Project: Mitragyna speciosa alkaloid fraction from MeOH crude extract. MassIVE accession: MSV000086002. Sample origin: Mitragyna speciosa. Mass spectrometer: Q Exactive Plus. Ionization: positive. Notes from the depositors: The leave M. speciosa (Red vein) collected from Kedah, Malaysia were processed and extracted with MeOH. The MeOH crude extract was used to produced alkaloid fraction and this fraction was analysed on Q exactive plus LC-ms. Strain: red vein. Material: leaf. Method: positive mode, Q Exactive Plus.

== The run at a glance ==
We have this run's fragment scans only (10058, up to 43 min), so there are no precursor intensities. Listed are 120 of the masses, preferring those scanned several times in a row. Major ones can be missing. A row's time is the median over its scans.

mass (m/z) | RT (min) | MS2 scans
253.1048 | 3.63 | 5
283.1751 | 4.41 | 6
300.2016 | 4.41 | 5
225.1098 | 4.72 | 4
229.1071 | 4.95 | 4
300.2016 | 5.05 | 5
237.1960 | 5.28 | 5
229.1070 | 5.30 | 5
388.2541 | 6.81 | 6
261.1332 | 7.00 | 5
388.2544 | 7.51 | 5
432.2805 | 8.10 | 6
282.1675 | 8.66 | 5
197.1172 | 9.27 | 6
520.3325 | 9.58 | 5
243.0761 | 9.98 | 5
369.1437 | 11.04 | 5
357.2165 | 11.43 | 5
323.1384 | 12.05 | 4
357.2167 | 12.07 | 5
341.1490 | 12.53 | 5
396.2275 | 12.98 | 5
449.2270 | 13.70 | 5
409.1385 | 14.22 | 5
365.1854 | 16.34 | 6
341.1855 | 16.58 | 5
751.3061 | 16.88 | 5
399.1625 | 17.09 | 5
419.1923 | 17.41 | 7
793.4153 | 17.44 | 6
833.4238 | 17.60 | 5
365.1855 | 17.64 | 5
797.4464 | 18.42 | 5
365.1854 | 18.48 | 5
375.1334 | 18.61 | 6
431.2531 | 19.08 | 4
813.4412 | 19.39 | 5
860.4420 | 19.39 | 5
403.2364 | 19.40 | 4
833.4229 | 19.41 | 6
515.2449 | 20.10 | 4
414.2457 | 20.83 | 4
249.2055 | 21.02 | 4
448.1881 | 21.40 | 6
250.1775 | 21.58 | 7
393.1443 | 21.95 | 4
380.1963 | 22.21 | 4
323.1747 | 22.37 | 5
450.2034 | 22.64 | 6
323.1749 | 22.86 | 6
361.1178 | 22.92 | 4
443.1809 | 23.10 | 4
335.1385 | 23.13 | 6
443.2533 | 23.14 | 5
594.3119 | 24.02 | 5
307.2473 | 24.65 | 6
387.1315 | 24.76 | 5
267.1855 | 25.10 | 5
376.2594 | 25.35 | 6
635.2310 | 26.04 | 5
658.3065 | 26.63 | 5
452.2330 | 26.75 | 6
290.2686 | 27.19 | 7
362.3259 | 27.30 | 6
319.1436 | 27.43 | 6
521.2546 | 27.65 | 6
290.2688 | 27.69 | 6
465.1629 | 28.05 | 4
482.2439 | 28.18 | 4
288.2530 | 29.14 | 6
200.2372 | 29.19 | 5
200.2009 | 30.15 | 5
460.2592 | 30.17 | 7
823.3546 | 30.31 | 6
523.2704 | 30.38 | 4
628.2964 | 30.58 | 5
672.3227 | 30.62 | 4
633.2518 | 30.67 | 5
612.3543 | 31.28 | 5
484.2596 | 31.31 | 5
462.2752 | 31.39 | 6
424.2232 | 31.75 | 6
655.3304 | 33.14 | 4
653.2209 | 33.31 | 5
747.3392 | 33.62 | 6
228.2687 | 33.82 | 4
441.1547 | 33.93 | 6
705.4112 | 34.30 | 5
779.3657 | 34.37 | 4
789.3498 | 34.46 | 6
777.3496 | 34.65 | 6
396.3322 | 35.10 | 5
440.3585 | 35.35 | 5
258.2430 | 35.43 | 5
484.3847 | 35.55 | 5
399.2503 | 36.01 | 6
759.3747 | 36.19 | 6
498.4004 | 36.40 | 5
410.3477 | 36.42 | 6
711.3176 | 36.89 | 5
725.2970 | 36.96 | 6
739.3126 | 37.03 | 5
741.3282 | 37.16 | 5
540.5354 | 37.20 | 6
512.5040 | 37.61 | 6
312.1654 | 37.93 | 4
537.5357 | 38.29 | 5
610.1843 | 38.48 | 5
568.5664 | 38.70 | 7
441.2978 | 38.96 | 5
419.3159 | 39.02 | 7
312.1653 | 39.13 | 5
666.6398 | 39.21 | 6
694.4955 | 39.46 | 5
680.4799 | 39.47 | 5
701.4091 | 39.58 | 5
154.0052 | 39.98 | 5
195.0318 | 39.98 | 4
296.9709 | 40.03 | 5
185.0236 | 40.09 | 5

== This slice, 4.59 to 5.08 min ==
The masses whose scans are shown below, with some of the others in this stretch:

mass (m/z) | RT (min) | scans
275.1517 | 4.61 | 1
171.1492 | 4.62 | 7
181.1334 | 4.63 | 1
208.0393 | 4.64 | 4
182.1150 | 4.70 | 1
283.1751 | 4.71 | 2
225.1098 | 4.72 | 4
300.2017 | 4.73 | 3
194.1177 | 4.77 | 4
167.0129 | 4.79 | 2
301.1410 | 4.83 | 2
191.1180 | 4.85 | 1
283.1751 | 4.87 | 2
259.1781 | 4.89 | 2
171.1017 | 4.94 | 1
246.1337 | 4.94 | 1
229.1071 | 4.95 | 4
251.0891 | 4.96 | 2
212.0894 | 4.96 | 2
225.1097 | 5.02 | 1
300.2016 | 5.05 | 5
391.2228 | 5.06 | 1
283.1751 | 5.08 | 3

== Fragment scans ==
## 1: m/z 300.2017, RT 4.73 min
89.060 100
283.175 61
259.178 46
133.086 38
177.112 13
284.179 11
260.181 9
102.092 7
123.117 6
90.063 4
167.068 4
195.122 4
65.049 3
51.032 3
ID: [M+NH4]+ of C12H26O7, probably Hexaethylene glycol, OCCOCCOCCOCCOCCOCCO. Likely class: Organooxygen compounds. This scan alone may not settle the call.
Peak formulas, by exact mass: 89.060 C4H9O2+ | 123.117 C9H15+ | 133.086 C6H13O3+ | 283.175 C12H27O7+
Structure candidates for C12H26O7 [M+NH4]+, most likely first: Hexaethylene glycol, OCCOCCOCCOCCOCCOCCO 88% | none of these 12%

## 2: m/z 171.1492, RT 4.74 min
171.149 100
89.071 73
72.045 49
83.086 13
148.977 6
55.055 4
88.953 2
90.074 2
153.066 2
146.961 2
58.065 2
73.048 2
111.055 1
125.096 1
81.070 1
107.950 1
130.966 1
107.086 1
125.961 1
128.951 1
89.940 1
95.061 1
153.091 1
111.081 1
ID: Likely formula C9H18N2O ([M+H]+, ion C9H19N2O+).
Peak formulas, by exact mass: 55.055 C4H7+ | 72.045 C3H6NO+ | 83.086 C6H11+ | 89.071 C3H9N2O+ | 171.149 precursor
Structure candidates for C9H18N2O [M+H]+, most likely first: 3-Cyclohexyl-1,1-dimethylurea, CN(C)C(=O)NC1CCCCC1 14% | none of these 86%

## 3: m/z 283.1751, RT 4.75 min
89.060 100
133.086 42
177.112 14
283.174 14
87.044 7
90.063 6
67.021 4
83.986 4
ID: Appears at about the same time as scan 1, and the two masses fit one molecule, C12H26O7, as [M+NH4]+ there and [M+H]+ here. Tentatively Hexaethylene glycol, OCCOCCOCCOCCOCCOCCO (C12H26O7, [M+H]+). Likely class: Organooxygen compounds.
Peak formulas, by exact mass: 87.044 C4H7O2+ | 89.060 C4H9O2+ | 133.086 C6H13O3+ | 177.112 C8H17O4+ | 283.174 precursor
Structure candidates for C12H26O7 [M+H]+, most likely first: Hexaethylene glycol, OCCOCCOCCOCCOCCOCCO 64% | none of these 36%

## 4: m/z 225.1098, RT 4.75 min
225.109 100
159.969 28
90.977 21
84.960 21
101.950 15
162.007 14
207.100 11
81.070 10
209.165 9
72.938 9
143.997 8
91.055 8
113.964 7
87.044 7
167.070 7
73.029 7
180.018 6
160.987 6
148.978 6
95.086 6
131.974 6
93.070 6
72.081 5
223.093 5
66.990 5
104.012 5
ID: Tentative composition C10H18NaO4+. The call may need more than this one scan.

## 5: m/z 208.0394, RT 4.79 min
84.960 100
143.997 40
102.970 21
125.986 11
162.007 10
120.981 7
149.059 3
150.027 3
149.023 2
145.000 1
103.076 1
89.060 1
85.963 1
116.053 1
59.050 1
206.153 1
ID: Probably not a sample metabolite as such: calcium adduct ion, CaC7H10N3O2+.

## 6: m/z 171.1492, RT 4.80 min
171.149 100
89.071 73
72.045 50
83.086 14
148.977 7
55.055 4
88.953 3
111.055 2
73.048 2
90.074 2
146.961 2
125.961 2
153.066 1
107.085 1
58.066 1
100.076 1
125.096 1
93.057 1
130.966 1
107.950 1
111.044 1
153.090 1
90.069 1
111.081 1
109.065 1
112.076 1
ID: Likely formula C9H18N2O ([M+H]+, ion C9H19N2O+).
Peak formulas, by exact mass: 55.055 C4H7+ | 72.045 C3H6NO+ | 83.086 C6H11+ | 89.071 C3H9N2O+ | 171.149 precursor
Structure candidates for C9H18N2O [M+H]+, most likely first: 3-Cyclohexyl-1,1-dimethylurea, CN(C)C(=O)NC1CCCCC1 14% | none of these 86%

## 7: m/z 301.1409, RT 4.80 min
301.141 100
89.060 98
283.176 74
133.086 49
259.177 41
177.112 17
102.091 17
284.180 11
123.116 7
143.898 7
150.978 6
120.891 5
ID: Small ions: 133.086 C6H13O3+, 123.116 C9H15+, 89.060 C4H9O2+. No formula scored well. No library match.

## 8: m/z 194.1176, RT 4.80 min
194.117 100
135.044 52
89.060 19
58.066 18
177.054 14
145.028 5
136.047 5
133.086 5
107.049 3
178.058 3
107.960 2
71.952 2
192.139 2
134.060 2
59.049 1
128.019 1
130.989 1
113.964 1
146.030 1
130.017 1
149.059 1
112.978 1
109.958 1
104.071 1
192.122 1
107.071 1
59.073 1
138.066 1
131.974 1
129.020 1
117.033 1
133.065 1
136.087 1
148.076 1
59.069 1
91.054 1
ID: Tentative composition C11H16NO2+. The call may need more than this one scan.
Peak formulas, by exact mass: 58.066 C3H8N+ | 107.049 C7H7O+ | 135.044 C8H7O2+ | 194.117 precursor
Structure candidates, most likely first: (4-carboxyphenyl)methyl-trimethylazanium, C[N+](C)(C)Cc1ccc(C(=O)O)cc1 as [M]+ 18% | (3-carboxyphenyl)methyl-trimethylazanium, C[N+](C)(C)Cc1cccc(C(=O)O)c1 as [M]+ 13% | 1,3-Benzodioxolylbutanamine, CCC(N)Cc1ccc2c(c1)OCO2 as [M+H]+ 4% | none of these 65%

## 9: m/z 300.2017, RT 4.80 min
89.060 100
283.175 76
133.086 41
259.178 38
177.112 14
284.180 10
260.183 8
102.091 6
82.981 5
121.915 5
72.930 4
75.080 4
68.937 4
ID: Tentatively Hexaethylene glycol, OCCOCCOCCOCCOCCOCCO (C12H26O7, [M+NH4]+). Likely class: Organooxygen compounds.
Peak formulas, by exact mass: 89.060 C4H9O2+ | 133.086 C6H13O3+ | 283.175 C12H27O7+
Structure candidates for C12H26O7 [M+NH4]+, most likely first: Hexaethylene glycol, OCCOCCOCCOCCOCCOCCO 69% | none of these 31%

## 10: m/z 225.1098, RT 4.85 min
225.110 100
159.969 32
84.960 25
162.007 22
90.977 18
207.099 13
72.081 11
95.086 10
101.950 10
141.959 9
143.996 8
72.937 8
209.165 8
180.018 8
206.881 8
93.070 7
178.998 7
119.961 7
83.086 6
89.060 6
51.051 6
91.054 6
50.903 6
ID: Tentative composition C10H18NaO4+. The call may need more than this one scan.

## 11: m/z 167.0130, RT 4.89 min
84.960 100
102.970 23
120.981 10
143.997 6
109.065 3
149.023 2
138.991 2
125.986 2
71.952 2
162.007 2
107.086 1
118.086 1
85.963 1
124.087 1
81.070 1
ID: Reads as inorganic or metal-containing ion.

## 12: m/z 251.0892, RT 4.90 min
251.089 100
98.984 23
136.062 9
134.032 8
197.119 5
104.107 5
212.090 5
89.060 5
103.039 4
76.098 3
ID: The ion is C11H16NaO5+. This ion alone may not settle the call.

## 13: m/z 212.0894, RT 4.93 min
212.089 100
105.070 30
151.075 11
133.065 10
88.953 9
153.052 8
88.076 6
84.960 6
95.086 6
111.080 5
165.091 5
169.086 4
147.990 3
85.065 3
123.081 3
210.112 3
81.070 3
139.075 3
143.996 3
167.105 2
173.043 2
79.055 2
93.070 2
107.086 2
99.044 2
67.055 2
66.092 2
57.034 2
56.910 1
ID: Small ions: 99.044 C5H7O2+, 88.076 C4H10NO+, 85.065 C5H9O+, 81.070 C6H9+, 67.055 C5H7+, 57.034 C3H5O+. No formula scored well. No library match.

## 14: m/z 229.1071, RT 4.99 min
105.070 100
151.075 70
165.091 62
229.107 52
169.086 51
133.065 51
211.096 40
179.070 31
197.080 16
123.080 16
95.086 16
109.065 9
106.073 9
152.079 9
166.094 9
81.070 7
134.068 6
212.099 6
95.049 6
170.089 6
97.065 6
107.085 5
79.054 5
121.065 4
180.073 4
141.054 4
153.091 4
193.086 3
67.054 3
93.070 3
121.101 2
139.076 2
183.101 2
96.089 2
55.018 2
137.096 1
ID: The ion is C11H17O5+.
Peak formulas, by exact mass: 79.054 C6H7+ | 81.070 C6H9+ | 95.049 C6H7O+ | 95.086 C7H11+ | 97.065 C6H9O+ | 105.070 C8H9+ | 107.085 C8H11+ | 109.065 C7H9O+ | 123.080 C8H11O+ | 133.065 C9H9O+ | 151.075 C9H11O2+ | 165.091 C10H13O2+ | 169.086 C9H13O3+ | 179.070 C10H11O3+ | 197.080 C10H13O4+ | 211.096 C11H15O4+ | 229.107 precursor

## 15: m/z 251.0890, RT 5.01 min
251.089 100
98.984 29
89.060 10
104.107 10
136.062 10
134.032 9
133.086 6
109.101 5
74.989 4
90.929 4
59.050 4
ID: Likely formula C11H16O5 ([M+Na]+, ion C11H16NaO5+). This ion alone may not settle the call.
Peak formulas, by exact mass: 59.050 C3H7O+ | 89.060 C4H9O2+ | 109.101 C8H13+ | 133.086 C6H13O3+ | 251.089 precursor

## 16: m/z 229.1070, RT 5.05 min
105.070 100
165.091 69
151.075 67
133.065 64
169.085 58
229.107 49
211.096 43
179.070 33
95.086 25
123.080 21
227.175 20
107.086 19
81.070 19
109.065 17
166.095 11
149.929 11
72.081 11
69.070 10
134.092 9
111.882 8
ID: Appears at about the same time as scan 15, and together they fit one molecule, C11H16O5, as [M+Na]+ there and [M+H]+ here. The ion is then C11H17O5+.
Peak formulas, by exact mass: 69.070 C5H9+ | 81.070 C6H9+ | 95.086 C7H11+ | 105.070 C8H9+ | 107.086 C8H11+ | 109.065 C7H9O+ | 123.080 C8H11O+ | 133.065 C9H9O+ | 151.075 C9H11O2+ | 165.091 C10H13O2+ | 169.085 C9H13O3+ | 179.070 C10H11O3+ | 211.096 C11H15O4+ | 229.107 precursor
Structure candidates for C11H16O5 [M+H]+, most likely first: COC(=O)C1C(=O)OCC2C(C)CC(O)C12 4% | COC1OC2(C)C(O)CC3C1COC(=O)C32 4% | COC(=O)C1COC(=O)C2C(C)C(O)CC12 3% | none of these 89%

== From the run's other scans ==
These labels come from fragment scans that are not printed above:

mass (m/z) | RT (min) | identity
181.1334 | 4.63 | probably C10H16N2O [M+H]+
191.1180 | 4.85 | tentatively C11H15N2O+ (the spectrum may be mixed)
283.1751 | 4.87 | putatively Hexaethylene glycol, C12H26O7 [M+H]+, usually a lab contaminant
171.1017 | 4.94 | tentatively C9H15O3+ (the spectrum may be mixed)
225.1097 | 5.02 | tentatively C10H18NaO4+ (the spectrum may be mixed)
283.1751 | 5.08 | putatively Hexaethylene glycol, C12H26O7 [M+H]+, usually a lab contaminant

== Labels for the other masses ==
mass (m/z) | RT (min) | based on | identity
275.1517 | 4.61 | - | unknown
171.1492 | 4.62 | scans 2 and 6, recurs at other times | probably C9H18N2O [M+H]+ (perhaps background, or a peak's tail)
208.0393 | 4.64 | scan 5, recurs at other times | probably a calcium adduct ion (perhaps background, or a peak's tail)
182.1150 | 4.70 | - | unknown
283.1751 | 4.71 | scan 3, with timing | probably [M+H]+ of the molecule that gives 300.2017 (likely Hexaethylene glycol), usually a lab contaminant
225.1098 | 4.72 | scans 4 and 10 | tentatively C10H18NaO4+
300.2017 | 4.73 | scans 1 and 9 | likely Hexaethylene glycol, C12H26O7 [M+NH4]+, usually a lab contaminant
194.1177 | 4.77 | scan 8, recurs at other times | tentatively C11H16NO2+ (perhaps background, or a peak's tail)
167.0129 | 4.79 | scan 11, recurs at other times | probably an inorganic or metal-containing ion (perhaps background, or a peak's tail)
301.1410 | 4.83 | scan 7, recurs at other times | unknown (perhaps background, or a peak's tail)
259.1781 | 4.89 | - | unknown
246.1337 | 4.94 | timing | probably [M+NH4]+ of the molecule that gives 229.1071 (C11H16O5)
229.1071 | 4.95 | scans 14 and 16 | probably C11H16O5 [M+H]+
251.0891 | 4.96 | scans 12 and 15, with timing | probably [M+Na]+ of the molecule that gives 229.1071 (C11H16O5)
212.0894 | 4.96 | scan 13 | unknown
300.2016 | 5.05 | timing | probably [M+NH4]+ of the molecule that gives 283.1751 (putatively Hexaethylene glycol), usually a lab contaminant
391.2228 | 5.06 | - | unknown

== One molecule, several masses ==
- At 4.73 min, 2 masses probably come from one molecule, likely Hexaethylene glycol (C12H26O7), usually a lab contaminant: 300.2017 [M+NH4]+ and 283.1751 [M+H]+.
- At 4.95 min, 3 masses probably come from one molecule, C11H16O5: 229.1071 [M+H]+, 251.0891 [M+Na]+ and 246.1337 [M+NH4]+.
- At 5.08 min, 2 masses probably come from one molecule, putatively Hexaethylene glycol (C12H26O7), usually a lab contaminant: 283.1751 [M+H]+ and 300.2016 [M+NH4]+.